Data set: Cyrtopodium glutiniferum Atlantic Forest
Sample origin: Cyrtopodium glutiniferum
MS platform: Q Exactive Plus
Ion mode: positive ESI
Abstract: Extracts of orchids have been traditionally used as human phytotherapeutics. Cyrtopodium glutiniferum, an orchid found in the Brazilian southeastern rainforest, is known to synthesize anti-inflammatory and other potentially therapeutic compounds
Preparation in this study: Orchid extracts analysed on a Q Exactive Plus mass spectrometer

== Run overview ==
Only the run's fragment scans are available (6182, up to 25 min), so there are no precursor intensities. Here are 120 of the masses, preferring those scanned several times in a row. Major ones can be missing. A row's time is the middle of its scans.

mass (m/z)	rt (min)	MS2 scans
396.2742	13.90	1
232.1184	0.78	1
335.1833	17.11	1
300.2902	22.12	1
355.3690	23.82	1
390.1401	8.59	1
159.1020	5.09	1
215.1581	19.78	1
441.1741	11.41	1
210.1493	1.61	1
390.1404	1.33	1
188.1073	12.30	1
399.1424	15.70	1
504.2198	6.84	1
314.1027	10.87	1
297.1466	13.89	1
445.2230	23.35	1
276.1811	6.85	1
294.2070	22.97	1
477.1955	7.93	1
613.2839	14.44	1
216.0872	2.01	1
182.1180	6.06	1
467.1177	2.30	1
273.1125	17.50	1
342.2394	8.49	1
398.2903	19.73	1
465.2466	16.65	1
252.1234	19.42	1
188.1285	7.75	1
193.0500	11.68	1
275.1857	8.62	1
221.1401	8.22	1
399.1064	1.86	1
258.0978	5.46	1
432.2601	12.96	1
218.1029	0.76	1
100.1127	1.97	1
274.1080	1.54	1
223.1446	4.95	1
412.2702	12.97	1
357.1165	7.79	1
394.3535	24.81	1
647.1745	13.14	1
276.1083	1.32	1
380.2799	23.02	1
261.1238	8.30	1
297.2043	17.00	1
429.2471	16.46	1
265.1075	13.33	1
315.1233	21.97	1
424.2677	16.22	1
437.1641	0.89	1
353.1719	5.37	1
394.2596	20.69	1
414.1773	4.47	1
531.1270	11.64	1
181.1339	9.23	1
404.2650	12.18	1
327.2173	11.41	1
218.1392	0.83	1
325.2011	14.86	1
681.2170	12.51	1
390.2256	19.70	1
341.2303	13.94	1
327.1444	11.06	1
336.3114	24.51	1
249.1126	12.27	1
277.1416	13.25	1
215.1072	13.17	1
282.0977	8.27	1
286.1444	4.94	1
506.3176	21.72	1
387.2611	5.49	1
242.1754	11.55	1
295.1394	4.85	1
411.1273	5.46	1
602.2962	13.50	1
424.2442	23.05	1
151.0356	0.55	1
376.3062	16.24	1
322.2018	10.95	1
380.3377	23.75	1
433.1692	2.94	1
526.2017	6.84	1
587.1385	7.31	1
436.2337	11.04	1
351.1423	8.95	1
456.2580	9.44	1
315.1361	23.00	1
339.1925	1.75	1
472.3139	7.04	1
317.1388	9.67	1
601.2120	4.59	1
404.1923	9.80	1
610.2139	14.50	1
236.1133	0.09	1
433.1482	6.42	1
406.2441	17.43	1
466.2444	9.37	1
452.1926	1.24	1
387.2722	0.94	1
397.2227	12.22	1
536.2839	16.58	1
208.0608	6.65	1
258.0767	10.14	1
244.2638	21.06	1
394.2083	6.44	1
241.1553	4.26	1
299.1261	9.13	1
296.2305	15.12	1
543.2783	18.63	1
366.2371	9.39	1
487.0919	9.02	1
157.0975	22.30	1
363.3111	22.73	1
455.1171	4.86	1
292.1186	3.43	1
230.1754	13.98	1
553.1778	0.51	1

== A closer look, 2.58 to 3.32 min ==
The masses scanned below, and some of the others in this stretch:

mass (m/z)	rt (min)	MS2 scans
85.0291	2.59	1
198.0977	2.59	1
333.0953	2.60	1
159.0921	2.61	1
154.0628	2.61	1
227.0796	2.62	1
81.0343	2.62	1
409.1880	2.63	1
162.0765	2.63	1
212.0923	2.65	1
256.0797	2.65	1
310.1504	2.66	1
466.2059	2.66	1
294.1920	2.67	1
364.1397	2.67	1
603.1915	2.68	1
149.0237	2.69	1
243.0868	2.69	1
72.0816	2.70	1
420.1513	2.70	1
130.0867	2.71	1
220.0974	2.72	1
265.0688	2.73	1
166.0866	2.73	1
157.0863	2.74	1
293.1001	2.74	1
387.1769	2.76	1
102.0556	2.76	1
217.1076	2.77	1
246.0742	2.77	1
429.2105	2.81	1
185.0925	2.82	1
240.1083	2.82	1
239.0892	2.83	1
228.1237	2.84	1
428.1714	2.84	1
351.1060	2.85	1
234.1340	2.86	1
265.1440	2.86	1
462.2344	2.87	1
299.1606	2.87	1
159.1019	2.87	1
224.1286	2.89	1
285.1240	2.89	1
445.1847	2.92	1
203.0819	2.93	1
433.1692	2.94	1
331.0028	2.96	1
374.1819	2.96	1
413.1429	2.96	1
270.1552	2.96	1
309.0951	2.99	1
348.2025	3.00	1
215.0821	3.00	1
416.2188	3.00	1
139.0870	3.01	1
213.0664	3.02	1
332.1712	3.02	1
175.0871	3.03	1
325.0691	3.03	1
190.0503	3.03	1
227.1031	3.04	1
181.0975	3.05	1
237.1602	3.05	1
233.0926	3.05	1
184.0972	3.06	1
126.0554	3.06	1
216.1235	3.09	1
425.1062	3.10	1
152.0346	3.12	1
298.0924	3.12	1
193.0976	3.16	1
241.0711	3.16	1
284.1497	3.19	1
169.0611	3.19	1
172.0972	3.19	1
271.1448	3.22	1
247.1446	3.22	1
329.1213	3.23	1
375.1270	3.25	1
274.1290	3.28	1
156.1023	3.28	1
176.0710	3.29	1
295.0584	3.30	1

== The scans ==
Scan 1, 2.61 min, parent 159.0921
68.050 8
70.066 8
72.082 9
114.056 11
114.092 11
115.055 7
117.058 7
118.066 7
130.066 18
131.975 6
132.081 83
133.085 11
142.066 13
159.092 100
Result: Ion C10H11N2+, likely [M+H]+ of C10H10N2; structure open.
Candidates for C10H10N2 [M+H]+, with the chance of each:
1,5-Naphthalenediamine, Nc1cccc2c(N)cccc12 0.34
something else 0.66

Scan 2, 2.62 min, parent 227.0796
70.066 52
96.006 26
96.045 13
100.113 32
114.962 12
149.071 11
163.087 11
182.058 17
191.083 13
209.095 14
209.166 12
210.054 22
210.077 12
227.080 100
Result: Ion formula C11H12N2NaO2+; adduct and structure open. Another ion of the same compound would help confirm this.

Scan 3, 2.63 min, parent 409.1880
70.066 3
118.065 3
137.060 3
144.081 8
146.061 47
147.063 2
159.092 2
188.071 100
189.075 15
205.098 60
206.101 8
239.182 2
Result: Ion formula C22H25N4O4+; adduct and structure open. Likely class: Indoles and derivatives.

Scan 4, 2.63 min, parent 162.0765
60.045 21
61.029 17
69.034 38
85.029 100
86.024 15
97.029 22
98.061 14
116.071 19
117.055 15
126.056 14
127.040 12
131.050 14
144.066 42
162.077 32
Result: Ion formula C6H12NO4+; adduct and structure open.

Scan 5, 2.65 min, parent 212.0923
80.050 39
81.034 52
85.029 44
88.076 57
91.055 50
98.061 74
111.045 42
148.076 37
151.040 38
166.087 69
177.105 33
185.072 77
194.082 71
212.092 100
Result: Losses from the precursor: H2O to 194.082, CH2O2 to 166.087, CH2O2 + H2O to 148.076, C5H8O4 to 80.050. By mass alone: 98.061 C5H8NO+, 91.055 C7H7+, 88.076 C4H10NO+, 85.029 C4H5O2+, 81.034 C5H5O+. Possible markers: 91.055 (benzyl or tropylium).

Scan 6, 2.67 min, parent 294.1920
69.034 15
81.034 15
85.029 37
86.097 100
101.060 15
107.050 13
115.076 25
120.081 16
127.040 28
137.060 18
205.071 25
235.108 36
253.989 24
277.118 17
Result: By mass alone: 115.076 C6H11O2+, 101.060 C5H9O2+, 86.097 C5H12N+, 85.029 C4H5O2+, 81.034 C5H5O+. Possible markers: 86.097 (leucine or isoleucine immonium).

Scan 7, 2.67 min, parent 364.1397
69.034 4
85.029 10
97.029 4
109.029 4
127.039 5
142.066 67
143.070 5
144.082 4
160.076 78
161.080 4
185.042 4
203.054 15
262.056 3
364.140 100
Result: Ion C18H22NO7+, likely [M+H]+ of C18H21NO7; structure open. Likely class: Quinolines and derivatives.
Candidates for C18H21NO7 [M+H]+, with the chance of each:
CC(=O)OCC1OC(OCc2cnc3ccccc3c2)C(O)C(O)C1O (in silico) 0.08
CC(=O)OCC1OC(OCc2ccc3cccnc3c2)C(O)C(O)C1O (in silico) 0.03
something else 0.89

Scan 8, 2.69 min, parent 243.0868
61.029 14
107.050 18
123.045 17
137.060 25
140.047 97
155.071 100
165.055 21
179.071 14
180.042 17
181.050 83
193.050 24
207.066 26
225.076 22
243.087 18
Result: [M+H]+ of C11H14O6; a weak lead is 2,3-dihydroxy-1-(4-hydroxy-3,5-dimethoxyphenyl)propan-1-one, COc1cc(C(=O)C(O)CO)cc(OC)c1O or something close to it.
Candidates for C11H14O6 [M+H]+, with the chance of each:
2,3-dihydroxy-1-(4-hydroxy-3,5-dimethoxyphenyl)propan-1-one, COc1cc(C(=O)C(O)CO)cc(OC)c1O 0.29
methyl 2-hydroxy-2-(4-hydroxy-3,5-dimethoxyphenyl)acetate, COC(=O)C(O)c1cc(OC)c(O)c(OC)c1 0.04
something else 0.67

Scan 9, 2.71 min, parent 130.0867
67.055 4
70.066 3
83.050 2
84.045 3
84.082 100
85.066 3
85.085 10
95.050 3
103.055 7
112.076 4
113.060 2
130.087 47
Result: Ion C6H12NO2+, likely [M+H]+ of C6H11NO2; structure open.

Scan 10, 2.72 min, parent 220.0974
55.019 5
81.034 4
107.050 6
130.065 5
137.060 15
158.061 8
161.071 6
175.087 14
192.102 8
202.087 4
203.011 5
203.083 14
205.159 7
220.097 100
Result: Ion formula C12H14NO3+; adduct and structure open.

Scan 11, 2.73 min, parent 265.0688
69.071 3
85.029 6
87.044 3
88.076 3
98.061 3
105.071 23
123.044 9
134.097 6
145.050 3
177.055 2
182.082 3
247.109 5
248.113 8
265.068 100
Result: Comes out with scan 8, and together they fit one molecule, C11H14O6, as [M+H]+ there and [M+Na]+ here. The ion is then C11H14NaO6+.

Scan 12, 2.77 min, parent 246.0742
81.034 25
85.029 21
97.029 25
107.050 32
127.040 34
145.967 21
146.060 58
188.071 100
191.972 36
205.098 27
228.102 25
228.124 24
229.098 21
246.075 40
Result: Ion formula C11H13NNaO4+; adduct and structure open. Another ion of the same compound would help confirm this.

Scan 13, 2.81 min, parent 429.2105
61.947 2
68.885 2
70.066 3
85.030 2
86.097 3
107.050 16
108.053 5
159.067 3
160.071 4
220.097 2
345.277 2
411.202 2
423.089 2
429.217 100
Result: Tentative formulas, best first: C17H29N6O7+ 0.17. Losses from the precursor: H2O to 411.202. By mass alone: 159.067 C8H7N4+, 107.050 C7H7O+, 86.097 C5H12N+, 70.066 C4H8N+. Possible markers: 86.097 (leucine or isoleucine immonium), 70.066 (proline immonium).

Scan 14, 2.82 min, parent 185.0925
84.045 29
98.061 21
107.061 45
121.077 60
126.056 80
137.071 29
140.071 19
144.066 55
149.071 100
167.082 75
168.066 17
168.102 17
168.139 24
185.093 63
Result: Ion formula C8H13N2O3+; adduct and structure open.

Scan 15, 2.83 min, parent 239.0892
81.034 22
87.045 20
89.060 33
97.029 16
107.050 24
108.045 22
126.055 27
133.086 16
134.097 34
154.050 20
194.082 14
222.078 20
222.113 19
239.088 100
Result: By mass alone: 134.097 C9H12N+, 108.045 C6H6NO+, 89.060 C4H9O2+, 87.045 C4H7O2+, 81.034 C5H5O+. Possible markers: 89.060 (polyethylene glycol unit).

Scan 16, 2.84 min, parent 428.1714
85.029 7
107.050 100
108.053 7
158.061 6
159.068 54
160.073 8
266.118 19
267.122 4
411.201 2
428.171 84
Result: Ion C23H26NO7+, likely [M+H]+ of C23H25NO7; structure open.

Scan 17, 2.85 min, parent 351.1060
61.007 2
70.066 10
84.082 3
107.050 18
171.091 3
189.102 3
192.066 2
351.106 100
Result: By mass alone: 107.050 C7H7O+, 84.082 C5H10N+, 70.066 C4H8N+. Possible markers: 84.082 (lysine or pipecolate immonium), 70.066 (proline immonium).

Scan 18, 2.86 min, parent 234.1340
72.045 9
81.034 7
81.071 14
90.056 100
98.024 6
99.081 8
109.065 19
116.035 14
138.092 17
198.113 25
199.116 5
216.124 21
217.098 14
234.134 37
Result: Ion C10H20NO5+, likely [M+H]+ of C10H19NO5; structure open.
Candidates for C10H19NO5 [M+H]+, with the chance of each:
CC(O)C(C)(C)C(O)C(=O)NCCC(=O)O 0.20
CCC(C)(CO)C(O)C(=O)NCCC(=O)O (in silico) 0.10
CC(C)(CCO)C(O)C(=O)NCCC(=O)O 0.03
something else 0.67

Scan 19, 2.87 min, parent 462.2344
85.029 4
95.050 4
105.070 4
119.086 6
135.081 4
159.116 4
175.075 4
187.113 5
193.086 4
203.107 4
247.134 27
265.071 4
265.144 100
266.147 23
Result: Ion C21H36NO10+, likely [M+NH4]+ of C21H32O10; structure open.
Candidates for C21H32O10 [M+NH4]+, with the chance of each:
dihydrophaseic acid 4-O-glucoside, CC(C=CC1(O)C2(C)COC1(C)CC(OC1OC(CO)C(O)C(O)C1O)C2)=CC(=O)O 0.42
CC1C2(OC3OC(CO)C(O)C(O)C3O)CC34CC(=O)OC3(CC(O)C4C)C1(C)CO2 0.11
something else 0.47

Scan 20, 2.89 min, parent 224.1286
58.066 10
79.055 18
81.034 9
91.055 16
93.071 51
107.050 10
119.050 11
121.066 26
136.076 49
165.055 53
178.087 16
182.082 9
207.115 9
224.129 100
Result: Ion formula C12H18NO3+; adduct and structure open.

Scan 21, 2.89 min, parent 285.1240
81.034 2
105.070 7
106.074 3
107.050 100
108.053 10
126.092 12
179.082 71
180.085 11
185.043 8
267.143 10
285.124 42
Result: Ion formula C16H17N2O3+; adduct and structure open.

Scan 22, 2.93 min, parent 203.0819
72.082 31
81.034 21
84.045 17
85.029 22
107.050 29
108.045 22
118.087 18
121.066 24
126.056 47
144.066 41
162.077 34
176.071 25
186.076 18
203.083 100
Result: Ion formula probably C11H11N2O2+.

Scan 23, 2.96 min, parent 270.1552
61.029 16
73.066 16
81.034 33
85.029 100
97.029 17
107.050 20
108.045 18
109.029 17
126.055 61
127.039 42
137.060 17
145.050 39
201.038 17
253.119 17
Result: Ion formula C10H24NO7+; adduct and structure open.

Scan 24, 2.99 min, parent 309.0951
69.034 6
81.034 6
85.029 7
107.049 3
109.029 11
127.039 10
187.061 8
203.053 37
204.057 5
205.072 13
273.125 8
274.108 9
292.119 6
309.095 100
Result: Ion C13H18NaO7+, likely [M+Na]+ of C13H18O7; structure open.

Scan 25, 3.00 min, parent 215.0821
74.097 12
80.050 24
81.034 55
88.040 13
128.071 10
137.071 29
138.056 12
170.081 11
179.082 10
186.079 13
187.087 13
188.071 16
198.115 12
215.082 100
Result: Ion formula C12H11N2O2+; adduct and structure open.

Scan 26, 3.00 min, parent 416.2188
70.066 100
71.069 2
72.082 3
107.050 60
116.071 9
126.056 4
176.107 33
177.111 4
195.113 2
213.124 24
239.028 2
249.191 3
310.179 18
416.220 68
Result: Ion C22H30N3O5+, likely [M+H]+ of C22H29N3O5; structure open. Likely class: Carboxylic acids and derivatives.
Candidates for C22H29N3O5 [M+H]+, with the chance of each:
O=C(O)C1CCCN1C(=O)C1CCCN1C(=O)C1CCCN1Cc1ccccc1O (in silico) 0.09
O=C(O)C1CCCN1C(=O)C1CCCN1C(=O)C1CCCN1Cc1ccc(O)cc1 (in silico) 0.03
something else 0.88

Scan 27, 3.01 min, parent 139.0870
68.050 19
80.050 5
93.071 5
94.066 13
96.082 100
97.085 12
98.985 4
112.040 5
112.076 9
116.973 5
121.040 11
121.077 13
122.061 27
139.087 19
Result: Ion formula C7H11N2O+; adduct and structure open.

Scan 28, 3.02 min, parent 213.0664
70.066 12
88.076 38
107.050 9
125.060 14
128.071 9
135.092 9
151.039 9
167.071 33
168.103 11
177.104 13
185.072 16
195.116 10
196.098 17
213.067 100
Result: Losses from the precursor: CO to 185.072. By mass alone: 135.092 C8H11N2+, 125.060 C7H9O2+, 107.050 C7H7O+, 88.076 C4H10NO+, 70.066 C4H8N+. Possible markers: 70.066 (proline immonium).

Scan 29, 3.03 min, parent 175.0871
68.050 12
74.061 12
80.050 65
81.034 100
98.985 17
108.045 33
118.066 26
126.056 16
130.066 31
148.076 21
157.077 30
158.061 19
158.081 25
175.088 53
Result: Ion formula C10H11N2O+; adduct and structure open.

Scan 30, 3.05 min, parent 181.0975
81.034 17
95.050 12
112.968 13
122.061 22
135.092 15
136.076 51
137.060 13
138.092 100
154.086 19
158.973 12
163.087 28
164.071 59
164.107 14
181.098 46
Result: Ion formula C9H13N2O2+; adduct and structure open.

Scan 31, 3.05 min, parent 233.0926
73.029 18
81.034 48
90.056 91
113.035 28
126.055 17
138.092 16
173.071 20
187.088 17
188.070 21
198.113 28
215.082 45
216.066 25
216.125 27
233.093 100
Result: Ion formula C12H13N2O3+; adduct and structure open.

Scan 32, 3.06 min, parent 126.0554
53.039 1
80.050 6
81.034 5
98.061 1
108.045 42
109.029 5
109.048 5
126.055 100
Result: Ion formula C6H8NO2+; adduct and structure open.

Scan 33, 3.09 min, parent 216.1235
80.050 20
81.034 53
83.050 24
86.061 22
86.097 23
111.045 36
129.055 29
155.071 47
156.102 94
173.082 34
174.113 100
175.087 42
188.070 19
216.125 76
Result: Ion formula C10H18NO4+; adduct and structure open.

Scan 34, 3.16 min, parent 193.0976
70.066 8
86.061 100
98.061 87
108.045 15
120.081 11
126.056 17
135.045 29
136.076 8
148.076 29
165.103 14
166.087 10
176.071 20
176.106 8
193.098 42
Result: Ion formula C10H13N2O2+; adduct and structure open.

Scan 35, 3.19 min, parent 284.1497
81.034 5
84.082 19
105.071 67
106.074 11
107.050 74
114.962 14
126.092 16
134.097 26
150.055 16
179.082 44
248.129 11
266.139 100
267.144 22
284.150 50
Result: Ion C14H22NO5+, likely [M+H]+ of C14H21NO5; structure open.

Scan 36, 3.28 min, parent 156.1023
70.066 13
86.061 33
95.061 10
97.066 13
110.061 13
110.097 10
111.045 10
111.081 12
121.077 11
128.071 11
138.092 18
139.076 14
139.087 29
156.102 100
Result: Ion formula probably C8H14NO2+.

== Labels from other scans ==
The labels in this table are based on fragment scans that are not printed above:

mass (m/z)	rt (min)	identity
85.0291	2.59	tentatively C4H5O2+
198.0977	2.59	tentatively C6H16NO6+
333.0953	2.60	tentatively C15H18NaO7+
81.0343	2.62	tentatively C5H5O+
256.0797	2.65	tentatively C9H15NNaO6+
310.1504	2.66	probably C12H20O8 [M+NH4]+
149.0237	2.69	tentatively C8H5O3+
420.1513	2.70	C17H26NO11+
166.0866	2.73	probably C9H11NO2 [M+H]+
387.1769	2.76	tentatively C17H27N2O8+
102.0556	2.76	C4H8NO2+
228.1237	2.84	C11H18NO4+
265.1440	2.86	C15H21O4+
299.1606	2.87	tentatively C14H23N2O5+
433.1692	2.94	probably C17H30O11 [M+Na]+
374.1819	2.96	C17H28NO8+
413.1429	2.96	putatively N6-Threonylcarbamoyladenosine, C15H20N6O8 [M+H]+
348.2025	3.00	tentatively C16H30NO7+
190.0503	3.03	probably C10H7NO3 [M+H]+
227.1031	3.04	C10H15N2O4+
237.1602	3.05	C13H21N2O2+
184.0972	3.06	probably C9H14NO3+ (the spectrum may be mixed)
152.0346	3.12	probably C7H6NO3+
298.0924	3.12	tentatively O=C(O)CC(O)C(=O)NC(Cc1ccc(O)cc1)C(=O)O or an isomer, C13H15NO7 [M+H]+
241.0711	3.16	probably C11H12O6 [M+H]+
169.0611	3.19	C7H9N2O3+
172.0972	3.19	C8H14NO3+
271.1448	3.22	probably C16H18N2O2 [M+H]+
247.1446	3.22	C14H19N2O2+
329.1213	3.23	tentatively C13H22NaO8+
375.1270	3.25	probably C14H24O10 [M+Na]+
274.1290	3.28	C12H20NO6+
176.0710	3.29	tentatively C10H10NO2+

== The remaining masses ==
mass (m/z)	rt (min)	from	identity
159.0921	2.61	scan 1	probably C10H10N2 [M+H]+
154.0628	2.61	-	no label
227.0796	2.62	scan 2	probably C11H12N2NaO2+
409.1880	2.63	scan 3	C22H25N4O4+
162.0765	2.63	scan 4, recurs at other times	C6H12NO4+ (perhaps background, or a peak's tail)
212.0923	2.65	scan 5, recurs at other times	no label (perhaps background, or a peak's tail)
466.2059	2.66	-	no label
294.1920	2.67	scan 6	no label
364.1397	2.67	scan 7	probably C18H21NO7 [M+H]+
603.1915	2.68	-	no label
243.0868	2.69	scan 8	tentatively 2,3-dihydroxy-1-(4-hydroxy-3,5-dimethoxyphenyl)propan-1-one or an isomer, C11H14O6 [M+H]+
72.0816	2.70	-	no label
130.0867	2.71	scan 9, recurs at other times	probably C6H11NO2 [M+H]+ (perhaps background, or a peak's tail)
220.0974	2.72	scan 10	C12H14NO3+
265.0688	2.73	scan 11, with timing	probably [M+Na]+ of the molecule that gives 243.0868 (C11H14O6)
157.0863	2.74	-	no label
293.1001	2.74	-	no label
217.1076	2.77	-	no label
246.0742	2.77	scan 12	probably C11H13NNaO4+
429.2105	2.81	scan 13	no label
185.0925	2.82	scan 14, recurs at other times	C8H13N2O3+ (perhaps background, or a peak's tail)
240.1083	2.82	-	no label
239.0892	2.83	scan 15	no label
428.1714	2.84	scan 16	probably C23H25NO7 [M+H]+
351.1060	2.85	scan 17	no label
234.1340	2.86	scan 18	probably C10H19NO5 [M+H]+
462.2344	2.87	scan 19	probably C21H32O10 [M+NH4]+
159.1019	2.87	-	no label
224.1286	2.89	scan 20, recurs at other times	C12H18NO3+ (perhaps background, or a peak's tail)
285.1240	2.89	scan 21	C16H17N2O3+
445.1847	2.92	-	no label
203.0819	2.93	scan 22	tentatively C11H11N2O2+
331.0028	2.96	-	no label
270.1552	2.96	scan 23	C10H24NO7+
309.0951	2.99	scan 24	probably C13H18O7 [M+Na]+
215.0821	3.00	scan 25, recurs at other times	probably C12H11N2O2+ (perhaps background, or a peak's tail)
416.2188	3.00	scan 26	probably C22H29N3O5 [M+H]+
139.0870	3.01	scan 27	C7H11N2O+
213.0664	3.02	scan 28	no label
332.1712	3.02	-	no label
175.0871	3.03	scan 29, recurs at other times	C10H11N2O+ (perhaps background, or a peak's tail)
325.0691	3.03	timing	probably [M+K]+ of the molecule that gives 309.0951 (C13H18O7)
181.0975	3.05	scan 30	C9H13N2O2+
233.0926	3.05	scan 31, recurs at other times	C12H13N2O3+ (perhaps background, or a peak's tail)
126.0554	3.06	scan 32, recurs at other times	C6H8NO2+ (perhaps background, or a peak's tail)
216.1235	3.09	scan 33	C10H18NO4+
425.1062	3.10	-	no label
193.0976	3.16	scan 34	C10H13N2O2+
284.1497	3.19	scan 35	probably C14H21NO5 [M+H]+
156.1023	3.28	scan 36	tentatively C8H14NO2+
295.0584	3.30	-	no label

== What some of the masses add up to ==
- At 2.69 min, 2 masses probably come from one molecule, tentatively 2,3-dihydroxy-1-(4-hydroxy-3,5-dimethoxyphenyl)propan-1-one or an isomer (C11H14O6): 243.0868 [M+H]+ and 265.0688 [M+Na]+.
- At 2.99 min, 2 masses probably come from one molecule, C13H18O7: 309.0951 [M+Na]+ and 325.0691 [M+K]+.